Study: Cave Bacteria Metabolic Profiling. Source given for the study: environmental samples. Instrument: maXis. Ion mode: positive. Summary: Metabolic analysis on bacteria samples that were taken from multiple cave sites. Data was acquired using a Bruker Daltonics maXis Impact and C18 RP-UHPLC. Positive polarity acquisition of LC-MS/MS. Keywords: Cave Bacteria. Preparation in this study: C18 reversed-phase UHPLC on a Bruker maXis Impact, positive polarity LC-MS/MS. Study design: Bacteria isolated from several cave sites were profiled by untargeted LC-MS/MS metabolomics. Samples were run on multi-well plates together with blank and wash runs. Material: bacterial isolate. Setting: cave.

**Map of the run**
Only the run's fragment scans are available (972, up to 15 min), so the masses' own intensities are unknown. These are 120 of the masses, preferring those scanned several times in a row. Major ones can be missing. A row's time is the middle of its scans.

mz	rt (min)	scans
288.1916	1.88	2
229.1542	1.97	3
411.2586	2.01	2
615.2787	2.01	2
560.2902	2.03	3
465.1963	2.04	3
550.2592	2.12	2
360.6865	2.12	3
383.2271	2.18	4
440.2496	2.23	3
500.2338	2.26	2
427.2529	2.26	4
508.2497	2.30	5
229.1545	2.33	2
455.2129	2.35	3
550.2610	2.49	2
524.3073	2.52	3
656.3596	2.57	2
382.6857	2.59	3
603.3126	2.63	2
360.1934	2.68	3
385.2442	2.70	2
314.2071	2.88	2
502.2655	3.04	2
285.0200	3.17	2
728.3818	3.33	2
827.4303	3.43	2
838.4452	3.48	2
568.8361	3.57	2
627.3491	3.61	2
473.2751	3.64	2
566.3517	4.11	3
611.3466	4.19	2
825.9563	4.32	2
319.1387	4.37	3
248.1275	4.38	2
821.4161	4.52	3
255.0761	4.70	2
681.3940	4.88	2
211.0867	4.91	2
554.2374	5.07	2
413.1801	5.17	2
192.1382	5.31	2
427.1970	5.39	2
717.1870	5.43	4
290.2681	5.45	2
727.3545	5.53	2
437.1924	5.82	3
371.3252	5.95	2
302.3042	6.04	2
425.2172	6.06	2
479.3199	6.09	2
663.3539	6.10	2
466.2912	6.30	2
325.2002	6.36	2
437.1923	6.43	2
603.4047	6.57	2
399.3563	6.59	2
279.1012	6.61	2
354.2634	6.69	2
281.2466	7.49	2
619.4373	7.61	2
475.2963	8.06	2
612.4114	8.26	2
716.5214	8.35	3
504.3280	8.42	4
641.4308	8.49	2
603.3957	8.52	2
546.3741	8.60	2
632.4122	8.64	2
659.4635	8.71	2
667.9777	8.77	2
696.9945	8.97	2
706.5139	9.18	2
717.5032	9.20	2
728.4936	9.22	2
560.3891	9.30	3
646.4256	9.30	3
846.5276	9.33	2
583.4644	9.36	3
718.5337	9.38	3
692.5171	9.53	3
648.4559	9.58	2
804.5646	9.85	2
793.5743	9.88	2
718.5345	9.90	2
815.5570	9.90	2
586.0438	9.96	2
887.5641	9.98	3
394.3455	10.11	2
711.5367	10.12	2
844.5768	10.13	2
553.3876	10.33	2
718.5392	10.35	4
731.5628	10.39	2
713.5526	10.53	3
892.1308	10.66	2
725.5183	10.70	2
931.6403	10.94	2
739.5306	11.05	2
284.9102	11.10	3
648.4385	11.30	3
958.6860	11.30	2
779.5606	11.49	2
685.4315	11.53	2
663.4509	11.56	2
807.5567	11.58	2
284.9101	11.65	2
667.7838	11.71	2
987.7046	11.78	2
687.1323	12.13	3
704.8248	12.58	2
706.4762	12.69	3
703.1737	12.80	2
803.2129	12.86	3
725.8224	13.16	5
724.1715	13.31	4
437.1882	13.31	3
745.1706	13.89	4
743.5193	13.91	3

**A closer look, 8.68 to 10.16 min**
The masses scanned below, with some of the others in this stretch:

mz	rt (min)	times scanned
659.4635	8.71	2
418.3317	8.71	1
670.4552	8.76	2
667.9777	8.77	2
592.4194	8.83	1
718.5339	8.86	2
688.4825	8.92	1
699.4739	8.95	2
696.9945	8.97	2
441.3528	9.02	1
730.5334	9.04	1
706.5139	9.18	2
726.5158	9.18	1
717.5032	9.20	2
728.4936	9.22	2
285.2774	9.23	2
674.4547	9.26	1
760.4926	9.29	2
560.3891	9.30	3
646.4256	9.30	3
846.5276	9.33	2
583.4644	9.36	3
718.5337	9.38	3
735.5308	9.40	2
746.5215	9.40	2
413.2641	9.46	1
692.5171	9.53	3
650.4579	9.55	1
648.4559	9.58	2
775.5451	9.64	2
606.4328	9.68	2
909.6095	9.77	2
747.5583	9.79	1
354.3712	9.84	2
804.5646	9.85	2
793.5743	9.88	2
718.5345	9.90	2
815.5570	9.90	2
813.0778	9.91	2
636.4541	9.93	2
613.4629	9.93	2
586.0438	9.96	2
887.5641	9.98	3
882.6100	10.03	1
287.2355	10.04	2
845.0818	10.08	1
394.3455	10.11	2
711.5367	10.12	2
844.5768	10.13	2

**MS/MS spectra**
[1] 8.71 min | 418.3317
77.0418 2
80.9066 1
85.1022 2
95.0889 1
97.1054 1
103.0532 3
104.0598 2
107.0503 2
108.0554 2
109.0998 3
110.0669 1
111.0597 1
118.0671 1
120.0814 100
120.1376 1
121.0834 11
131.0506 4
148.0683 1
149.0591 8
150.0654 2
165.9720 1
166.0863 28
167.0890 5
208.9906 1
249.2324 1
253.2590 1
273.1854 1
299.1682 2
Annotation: Putatively Phe-C17:0 (C26H43NO3, [M+H]+): C(C)CCCCCCCCCCCCCCC(=O)NC(Cc1ccccc1)C(=O)O Branching and double-bond position are not determined by this spectrum.
Peaks: 166.0863 = C9H12NO2+; 149.0591 = C9H9O2+; 131.0506 = C9H7O+; 120.0814 = C8H10N+; 109.0998 = C8H13+; 107.0503 = C7H7O+; 103.0532 = C8H7+; 85.1022 = C6H13+

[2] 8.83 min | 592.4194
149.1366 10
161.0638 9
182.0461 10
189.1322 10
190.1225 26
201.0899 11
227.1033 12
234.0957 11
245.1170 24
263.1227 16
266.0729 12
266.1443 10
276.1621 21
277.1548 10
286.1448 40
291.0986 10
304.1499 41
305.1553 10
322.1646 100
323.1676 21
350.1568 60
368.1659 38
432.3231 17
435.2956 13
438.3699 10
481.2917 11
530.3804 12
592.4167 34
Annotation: Ranked ion formulas (unconfirmed): C32H59NNaO7+ 0.09.

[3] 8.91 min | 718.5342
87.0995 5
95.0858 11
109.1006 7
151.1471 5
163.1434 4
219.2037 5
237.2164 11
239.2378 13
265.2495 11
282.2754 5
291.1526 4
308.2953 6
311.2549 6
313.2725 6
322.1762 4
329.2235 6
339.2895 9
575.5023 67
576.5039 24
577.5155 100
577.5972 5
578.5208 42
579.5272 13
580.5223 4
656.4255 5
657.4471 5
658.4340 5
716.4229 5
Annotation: PE 34:1, C39H76NO8P, [M+H]+; phosphatidylethanolamine by its class-specific fragments.
Peaks: 577.5155 = C37H69O4+; 339.2895 = C21H39O3+; 322.1762 = C14H29NO5P+; 313.2725 = C19H37O3+; 311.2549 = C19H35O3+; 308.2953 = C20H38NO+; 239.2378 = C16H31O+; 151.1471 = C11H19+; 109.1006 = C8H13+; 95.0858 = C7H11+

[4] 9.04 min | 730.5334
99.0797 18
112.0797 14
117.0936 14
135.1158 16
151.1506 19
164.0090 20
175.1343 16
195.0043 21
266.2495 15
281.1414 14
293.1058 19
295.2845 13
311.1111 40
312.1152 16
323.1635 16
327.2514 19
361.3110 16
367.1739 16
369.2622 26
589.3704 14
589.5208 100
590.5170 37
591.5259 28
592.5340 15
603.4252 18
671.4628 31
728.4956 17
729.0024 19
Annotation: Best ion formula, uncertain: C40H77NO8P+. (p = 0.64).
Peaks: 671.4628 = C37H68O8P+; 592.5340 = C37H70NO4+; 590.5170 = C37H68NO4+; 589.5208 = C38H69O4+; 361.3110 = C24H41O2+; 327.2514 = C19H35O4+; 266.2495 = C17H32NO+; 195.0043 = C5H8O6P+; 175.1343 = C9H19O3+; 164.0090 = C4H7NO4P+; 135.1158 = C10H15+; 99.0797 = C6H11O+

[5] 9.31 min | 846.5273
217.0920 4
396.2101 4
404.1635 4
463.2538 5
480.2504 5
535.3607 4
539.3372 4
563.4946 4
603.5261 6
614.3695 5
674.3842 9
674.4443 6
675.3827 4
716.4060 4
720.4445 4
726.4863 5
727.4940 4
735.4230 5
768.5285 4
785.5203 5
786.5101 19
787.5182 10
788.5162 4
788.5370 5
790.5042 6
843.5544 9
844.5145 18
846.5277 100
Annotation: Neutral losses: C2H4O2 to 786.5101.

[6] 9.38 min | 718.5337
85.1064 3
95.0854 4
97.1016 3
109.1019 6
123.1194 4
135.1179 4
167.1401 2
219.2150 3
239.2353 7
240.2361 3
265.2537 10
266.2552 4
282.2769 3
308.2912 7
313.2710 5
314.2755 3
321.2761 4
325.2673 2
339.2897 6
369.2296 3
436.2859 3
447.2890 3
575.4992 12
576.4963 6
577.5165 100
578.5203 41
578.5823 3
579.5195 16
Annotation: Lipid: PE 34:1 (C39H76NO8P, [M+H]+). Sum composition; the individual chains are not resolved.
Peaks: 577.5165 = C37H69O4+; 339.2897 = C21H39O3+; 321.2761 = C21H37O2+; 313.2710 = C19H37O3+; 265.2537 = C18H33O+; 239.2353 = C16H31O+; 109.1019 = C8H13+; 95.0854 = C7H11+

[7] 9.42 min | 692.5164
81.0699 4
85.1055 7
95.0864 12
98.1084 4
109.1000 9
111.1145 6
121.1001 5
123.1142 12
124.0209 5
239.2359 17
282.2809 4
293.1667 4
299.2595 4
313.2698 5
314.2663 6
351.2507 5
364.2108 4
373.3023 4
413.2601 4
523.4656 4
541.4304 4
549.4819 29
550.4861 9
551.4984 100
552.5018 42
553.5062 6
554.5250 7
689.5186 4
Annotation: Likely formula C37H74NO8P ([M+H]+, ion C37H75NO8P+). (p = 0.94). Likely class: Glycerophospholipids.
Peaks: 351.2507 = C21H35O4+; 314.2663 = C18H36NO3+; 282.2809 = C18H36NO+; 239.2359 = C16H31O+; 121.1001 = C9H13+; 109.1000 = C8H13+; 95.0864 = C7H11+; 81.0699 = C6H9+

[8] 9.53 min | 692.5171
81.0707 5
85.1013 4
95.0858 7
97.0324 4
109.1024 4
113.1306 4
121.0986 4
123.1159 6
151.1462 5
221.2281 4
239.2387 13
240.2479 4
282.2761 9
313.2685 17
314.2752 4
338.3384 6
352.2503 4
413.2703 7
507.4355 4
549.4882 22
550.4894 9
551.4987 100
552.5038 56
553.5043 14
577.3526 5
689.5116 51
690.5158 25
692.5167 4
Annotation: The ion is C37H75NO8P+. (p = 0.97). Likely class: Glycerophospholipids.
Peaks: 692.5167 = C37H75NO8P+ (precursor); 549.4882 = C35H65O4+; 507.4355 = C32H59O4+; 413.2703 = C19H42O7P+; 352.2503 = C20H34NO4+; 338.3384 = C22H44NO+; 282.2761 = C18H36NO+; 239.2387 = C16H31O+; 221.2281 = C16H29+; 123.1159 = C9H15+; 109.1024 = C8H13+; 95.0858 = C7H11+; 81.0707 = C6H9+

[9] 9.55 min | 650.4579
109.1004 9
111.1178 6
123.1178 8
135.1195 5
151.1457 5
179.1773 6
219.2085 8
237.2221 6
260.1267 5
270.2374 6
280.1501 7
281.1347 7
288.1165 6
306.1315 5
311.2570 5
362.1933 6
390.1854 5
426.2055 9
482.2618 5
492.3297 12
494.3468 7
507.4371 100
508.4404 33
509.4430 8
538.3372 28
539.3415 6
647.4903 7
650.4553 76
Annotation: Best ion formula, uncertain: C34H67NO8P+. What was isolated is the M+2 isotope of that ion. (p = 0.69)

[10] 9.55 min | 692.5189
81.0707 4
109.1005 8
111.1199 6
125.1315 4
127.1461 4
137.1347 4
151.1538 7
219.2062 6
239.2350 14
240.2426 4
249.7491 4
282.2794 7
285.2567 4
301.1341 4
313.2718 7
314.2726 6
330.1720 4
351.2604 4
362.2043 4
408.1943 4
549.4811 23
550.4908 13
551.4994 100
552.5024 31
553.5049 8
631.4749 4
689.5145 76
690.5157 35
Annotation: PE 32:0, C37H74NO8P, [M+H]+; phosphatidylethanolamine by its class-specific fragments. Sum composition; the individual chains are not resolved.
Peaks: 550.4908 = C31H69NO4P+; 313.2718 = C19H37O3+; 282.2794 = C18H36NO+; 239.2350 = C16H31O+; 109.1005 = C8H13+

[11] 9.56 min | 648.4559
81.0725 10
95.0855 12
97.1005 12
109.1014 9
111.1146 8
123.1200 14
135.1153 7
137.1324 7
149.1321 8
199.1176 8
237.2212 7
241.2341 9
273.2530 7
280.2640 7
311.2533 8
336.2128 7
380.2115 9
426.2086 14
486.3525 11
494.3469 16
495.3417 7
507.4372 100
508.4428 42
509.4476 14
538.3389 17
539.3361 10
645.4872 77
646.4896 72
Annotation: Level 3: PE 29:1 | C34H66NO8P | [M+H]+.
Peaks: 507.4372 = C32H59O4+; 495.3417 = C25H52O7P+; 486.3525 = C23H53NO7P+; 280.2640 = C18H34NO+; 237.2212 = C16H29O+; 149.1321 = C11H17+; 137.1324 = C10H17+; 135.1153 = C10H15+; 109.1014 = C8H13+; 97.1005 = C7H13+; 95.0855 = C7H11+

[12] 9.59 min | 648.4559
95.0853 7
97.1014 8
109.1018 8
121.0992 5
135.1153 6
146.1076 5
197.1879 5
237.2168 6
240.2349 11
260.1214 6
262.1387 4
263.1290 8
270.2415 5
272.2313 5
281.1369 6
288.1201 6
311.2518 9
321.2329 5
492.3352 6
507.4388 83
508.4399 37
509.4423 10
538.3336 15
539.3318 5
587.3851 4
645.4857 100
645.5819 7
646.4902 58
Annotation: Level 3: PE 29:1 | C34H66NO8P | [M+H]+.
Peaks: 507.4388 = C32H59O4+; 281.1369 = C15H21O5+; 270.2415 = C16H32NO2+; 263.1290 = C15H19O4+; 240.2349 = C15H30NO+; 197.1879 = C13H25O+; 135.1153 = C10H15+; 109.1018 = C8H13+; 97.1014 = C7H13+; 95.0853 = C7H11+

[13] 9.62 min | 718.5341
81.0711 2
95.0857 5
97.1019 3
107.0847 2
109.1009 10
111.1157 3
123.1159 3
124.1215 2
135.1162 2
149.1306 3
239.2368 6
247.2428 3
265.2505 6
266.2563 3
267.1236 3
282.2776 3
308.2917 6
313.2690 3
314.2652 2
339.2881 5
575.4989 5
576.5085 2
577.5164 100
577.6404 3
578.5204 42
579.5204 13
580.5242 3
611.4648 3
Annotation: Level 3: PE 34:1 | C39H76NO8P | [M+H]+.
Peaks: 577.5164 = C37H69O4+; 339.2881 = C21H39O3+; 308.2917 = C20H38NO+; 265.2505 = C18H33O+; 239.2368 = C16H31O+; 109.1009 = C8H13+; 95.0857 = C7H11+

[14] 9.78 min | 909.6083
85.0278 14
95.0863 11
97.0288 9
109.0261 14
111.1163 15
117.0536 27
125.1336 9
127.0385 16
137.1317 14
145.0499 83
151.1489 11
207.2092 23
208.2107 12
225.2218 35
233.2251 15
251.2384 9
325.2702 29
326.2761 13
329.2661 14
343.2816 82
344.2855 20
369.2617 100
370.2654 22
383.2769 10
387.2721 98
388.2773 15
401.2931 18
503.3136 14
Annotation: By mass alone: 151.1489 C11H19+, 125.1336 C9H17+, 117.0536 C5H9O3+, 111.1163 C8H15+, 95.0863 C7H11+.

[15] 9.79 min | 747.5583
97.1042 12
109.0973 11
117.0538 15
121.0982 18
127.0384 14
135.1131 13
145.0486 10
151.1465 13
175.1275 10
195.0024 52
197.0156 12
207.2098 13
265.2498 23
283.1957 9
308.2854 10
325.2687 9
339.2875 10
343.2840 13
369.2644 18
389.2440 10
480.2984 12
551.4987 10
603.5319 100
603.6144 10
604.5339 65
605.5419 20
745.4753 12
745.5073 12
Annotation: By mass alone: 117.0538 C5H9O3+.

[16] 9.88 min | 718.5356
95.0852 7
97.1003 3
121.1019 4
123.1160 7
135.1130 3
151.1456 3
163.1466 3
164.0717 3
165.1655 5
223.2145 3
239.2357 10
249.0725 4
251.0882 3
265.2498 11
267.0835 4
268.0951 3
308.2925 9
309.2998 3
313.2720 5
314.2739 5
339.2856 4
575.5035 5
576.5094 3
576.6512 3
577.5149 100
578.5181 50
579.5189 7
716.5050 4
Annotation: PE 34:1, C39H76NO8P, [M+H]+; phosphatidylethanolamine by its class-specific fragments.
Peaks: 575.5035 = C37H67O4+; 313.2720 = C19H37O3+; 308.2925 = C20H38NO+; 265.2498 = C18H33O+; 239.2357 = C16H31O+; 165.1655 = C12H21+; 123.1160 = C9H15+; 95.0852 = C7H11+

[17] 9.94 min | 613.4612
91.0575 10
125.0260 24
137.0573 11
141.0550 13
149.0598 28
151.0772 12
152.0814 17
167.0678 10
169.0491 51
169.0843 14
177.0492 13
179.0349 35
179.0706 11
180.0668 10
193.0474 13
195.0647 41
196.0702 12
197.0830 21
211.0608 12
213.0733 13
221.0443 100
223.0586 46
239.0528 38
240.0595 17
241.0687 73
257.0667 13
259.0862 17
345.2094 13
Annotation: Likely formula C35H64O8 ([M+H]+, ion C35H65O8+). This scan alone may not settle the call. (p = 0.73).
Peaks: 257.0667 = C11H13O7+; 241.0687 = C11H13O6+; 239.0528 = C11H11O6+; 223.0586 = C11H11O5+; 221.0443 = C11H9O5+; 211.0608 = C10H11O5+; 197.0830 = C10H13O4+; 195.0647 = C10H11O4+; 193.0474 = C10H9O4+; 179.0706 = C10H11O3+; 179.0349 = C9H7O4+; 169.0843 = C9H13O3+; 169.0491 = C8H9O4+; 151.0772 = C9H11O2+; 149.0598 = C9H9O2+; 141.0550 = C7H9O3+

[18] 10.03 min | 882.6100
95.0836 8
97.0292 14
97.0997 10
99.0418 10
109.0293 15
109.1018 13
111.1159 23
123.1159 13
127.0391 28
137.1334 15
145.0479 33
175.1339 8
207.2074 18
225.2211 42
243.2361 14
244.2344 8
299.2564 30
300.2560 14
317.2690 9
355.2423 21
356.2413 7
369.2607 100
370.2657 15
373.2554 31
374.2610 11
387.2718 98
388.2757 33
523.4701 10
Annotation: Lipid: DGDG 15:0_15:0 (C45H84O15, [M+NH4]+).
Peaks: 523.4701 = C33H63O4+; 355.2423 = C27H31+; 317.2690 = C18H37O4+; 300.2560 = C17H34NO3+; 299.2564 = C18H35O3+; 225.2211 = C15H29O+; 175.1339 = C9H19O3+; 145.0479 = C6H9O4+; 137.1334 = C10H17+; 127.0391 = C6H7O3+; 123.1159 = C9H15+; 111.1159 = C8H15+; 109.1018 = C8H13+; 109.0293 = C6H5O2+; 97.0997 = C7H13+; 97.0292 = C5H5O2+

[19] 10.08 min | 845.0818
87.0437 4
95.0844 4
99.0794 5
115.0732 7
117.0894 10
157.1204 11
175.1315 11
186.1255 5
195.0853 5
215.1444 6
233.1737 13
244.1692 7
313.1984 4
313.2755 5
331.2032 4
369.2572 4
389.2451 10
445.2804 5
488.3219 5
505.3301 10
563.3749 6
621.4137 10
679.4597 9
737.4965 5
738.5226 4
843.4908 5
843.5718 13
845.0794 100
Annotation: By mass alone: 87.0437 C4H7O2+.

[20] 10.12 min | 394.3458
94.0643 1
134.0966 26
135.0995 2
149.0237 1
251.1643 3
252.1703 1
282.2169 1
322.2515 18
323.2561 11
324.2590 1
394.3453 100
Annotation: [M+H]+ of C28H43N, probably DODPA, CC(C)(C)CC(C)(C)c1ccc(Nc2ccc(C(C)(C)CC(C)(C)C)cc2)cc1. (p = 0.70). Likely class: Benzene and substituted derivatives.
Structure candidates for C28H43N [M+H]+, most likely first: 0.70 DODPA, CC(C)(C)CC(C)(C)c1ccc(Nc2ccc(C(C)(C)CC(C)(C)C)cc2)cc1; 0.12 CCCCCC(C)(C)c1ccc(Nc2ccc(C(C)(C)CCCCC)cc2)cc1; 0.04 CCC(C)(C)C(C)(C)c1ccc(Nc2ccc(C(C)(C)C(C)(C)CC)cc2)cc1; 0.14 not listed
Peaks: 394.3453 = C28H44N+ (precursor); 322.2515 = C23H32N+ from *C(C)(C)c1ccc(Nc2ccc(C(C)(C)CC(C)(C)C)cc2)cc1; 134.0966 = C9H12N+

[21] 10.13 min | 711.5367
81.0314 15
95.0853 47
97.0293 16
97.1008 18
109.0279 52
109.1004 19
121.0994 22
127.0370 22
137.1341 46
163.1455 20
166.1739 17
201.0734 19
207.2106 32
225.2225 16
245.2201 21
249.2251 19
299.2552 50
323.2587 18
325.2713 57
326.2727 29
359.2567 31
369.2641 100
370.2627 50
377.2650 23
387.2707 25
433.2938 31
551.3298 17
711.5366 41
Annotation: By mass alone: 137.1341 C10H17+, 97.1008 C7H13+.

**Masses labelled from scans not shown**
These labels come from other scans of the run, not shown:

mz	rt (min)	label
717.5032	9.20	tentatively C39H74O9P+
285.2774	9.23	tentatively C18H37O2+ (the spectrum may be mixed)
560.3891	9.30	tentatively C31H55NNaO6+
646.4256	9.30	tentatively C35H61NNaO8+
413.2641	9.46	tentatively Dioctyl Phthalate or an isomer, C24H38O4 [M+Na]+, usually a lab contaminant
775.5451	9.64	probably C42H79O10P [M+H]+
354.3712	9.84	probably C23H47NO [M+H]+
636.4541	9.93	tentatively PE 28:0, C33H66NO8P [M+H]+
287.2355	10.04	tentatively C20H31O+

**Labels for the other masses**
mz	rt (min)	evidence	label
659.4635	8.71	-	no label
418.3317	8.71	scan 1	putatively Phe-C17:0 or an isomer, C26H43NO3 [M+H]+
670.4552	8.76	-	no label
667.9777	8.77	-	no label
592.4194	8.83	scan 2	no label
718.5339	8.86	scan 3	PE 34:1, C39H76NO8P [M+H]+
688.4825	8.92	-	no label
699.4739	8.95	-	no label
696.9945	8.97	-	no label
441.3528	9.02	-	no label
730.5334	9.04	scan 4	tentatively C40H77NO8P+
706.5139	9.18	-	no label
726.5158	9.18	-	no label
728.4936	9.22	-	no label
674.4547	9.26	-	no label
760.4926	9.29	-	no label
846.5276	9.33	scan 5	no label
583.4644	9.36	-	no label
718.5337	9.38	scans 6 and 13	PE 34:1, C39H76NO8P [M+H]+
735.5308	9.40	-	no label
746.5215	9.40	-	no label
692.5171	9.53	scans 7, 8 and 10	PE 32:0, C37H74NO8P [M+H]+
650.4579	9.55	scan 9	perhaps an isotope peak of C34H67NO8P+
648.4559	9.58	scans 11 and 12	PE 29:1, C34H66NO8P [M+H]+
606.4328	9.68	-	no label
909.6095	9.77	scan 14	no label
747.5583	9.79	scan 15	no label
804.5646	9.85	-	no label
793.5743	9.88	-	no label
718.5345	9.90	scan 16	PE 34:1, C39H76NO8P [M+H]+
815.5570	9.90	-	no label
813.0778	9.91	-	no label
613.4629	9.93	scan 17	probably C35H64O8 [M+H]+
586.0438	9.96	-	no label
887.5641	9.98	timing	probably [M+Na]+ of the molecule that gives 882.6100 (DGDG 15:0_15:0)
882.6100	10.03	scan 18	DGDG 15:0_15:0, C45H84O15 [M+NH4]+
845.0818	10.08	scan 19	no label
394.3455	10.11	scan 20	likely DODPA, C28H43N [M+H]+, usually a lab contaminant
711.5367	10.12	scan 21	no label
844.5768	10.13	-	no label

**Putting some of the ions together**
- At 10.03 min, 2 masses probably come from one molecule, DGDG 15:0_15:0 (C45H84O15): 882.6100 [M+NH4]+ and 887.5641 [M+Na]+.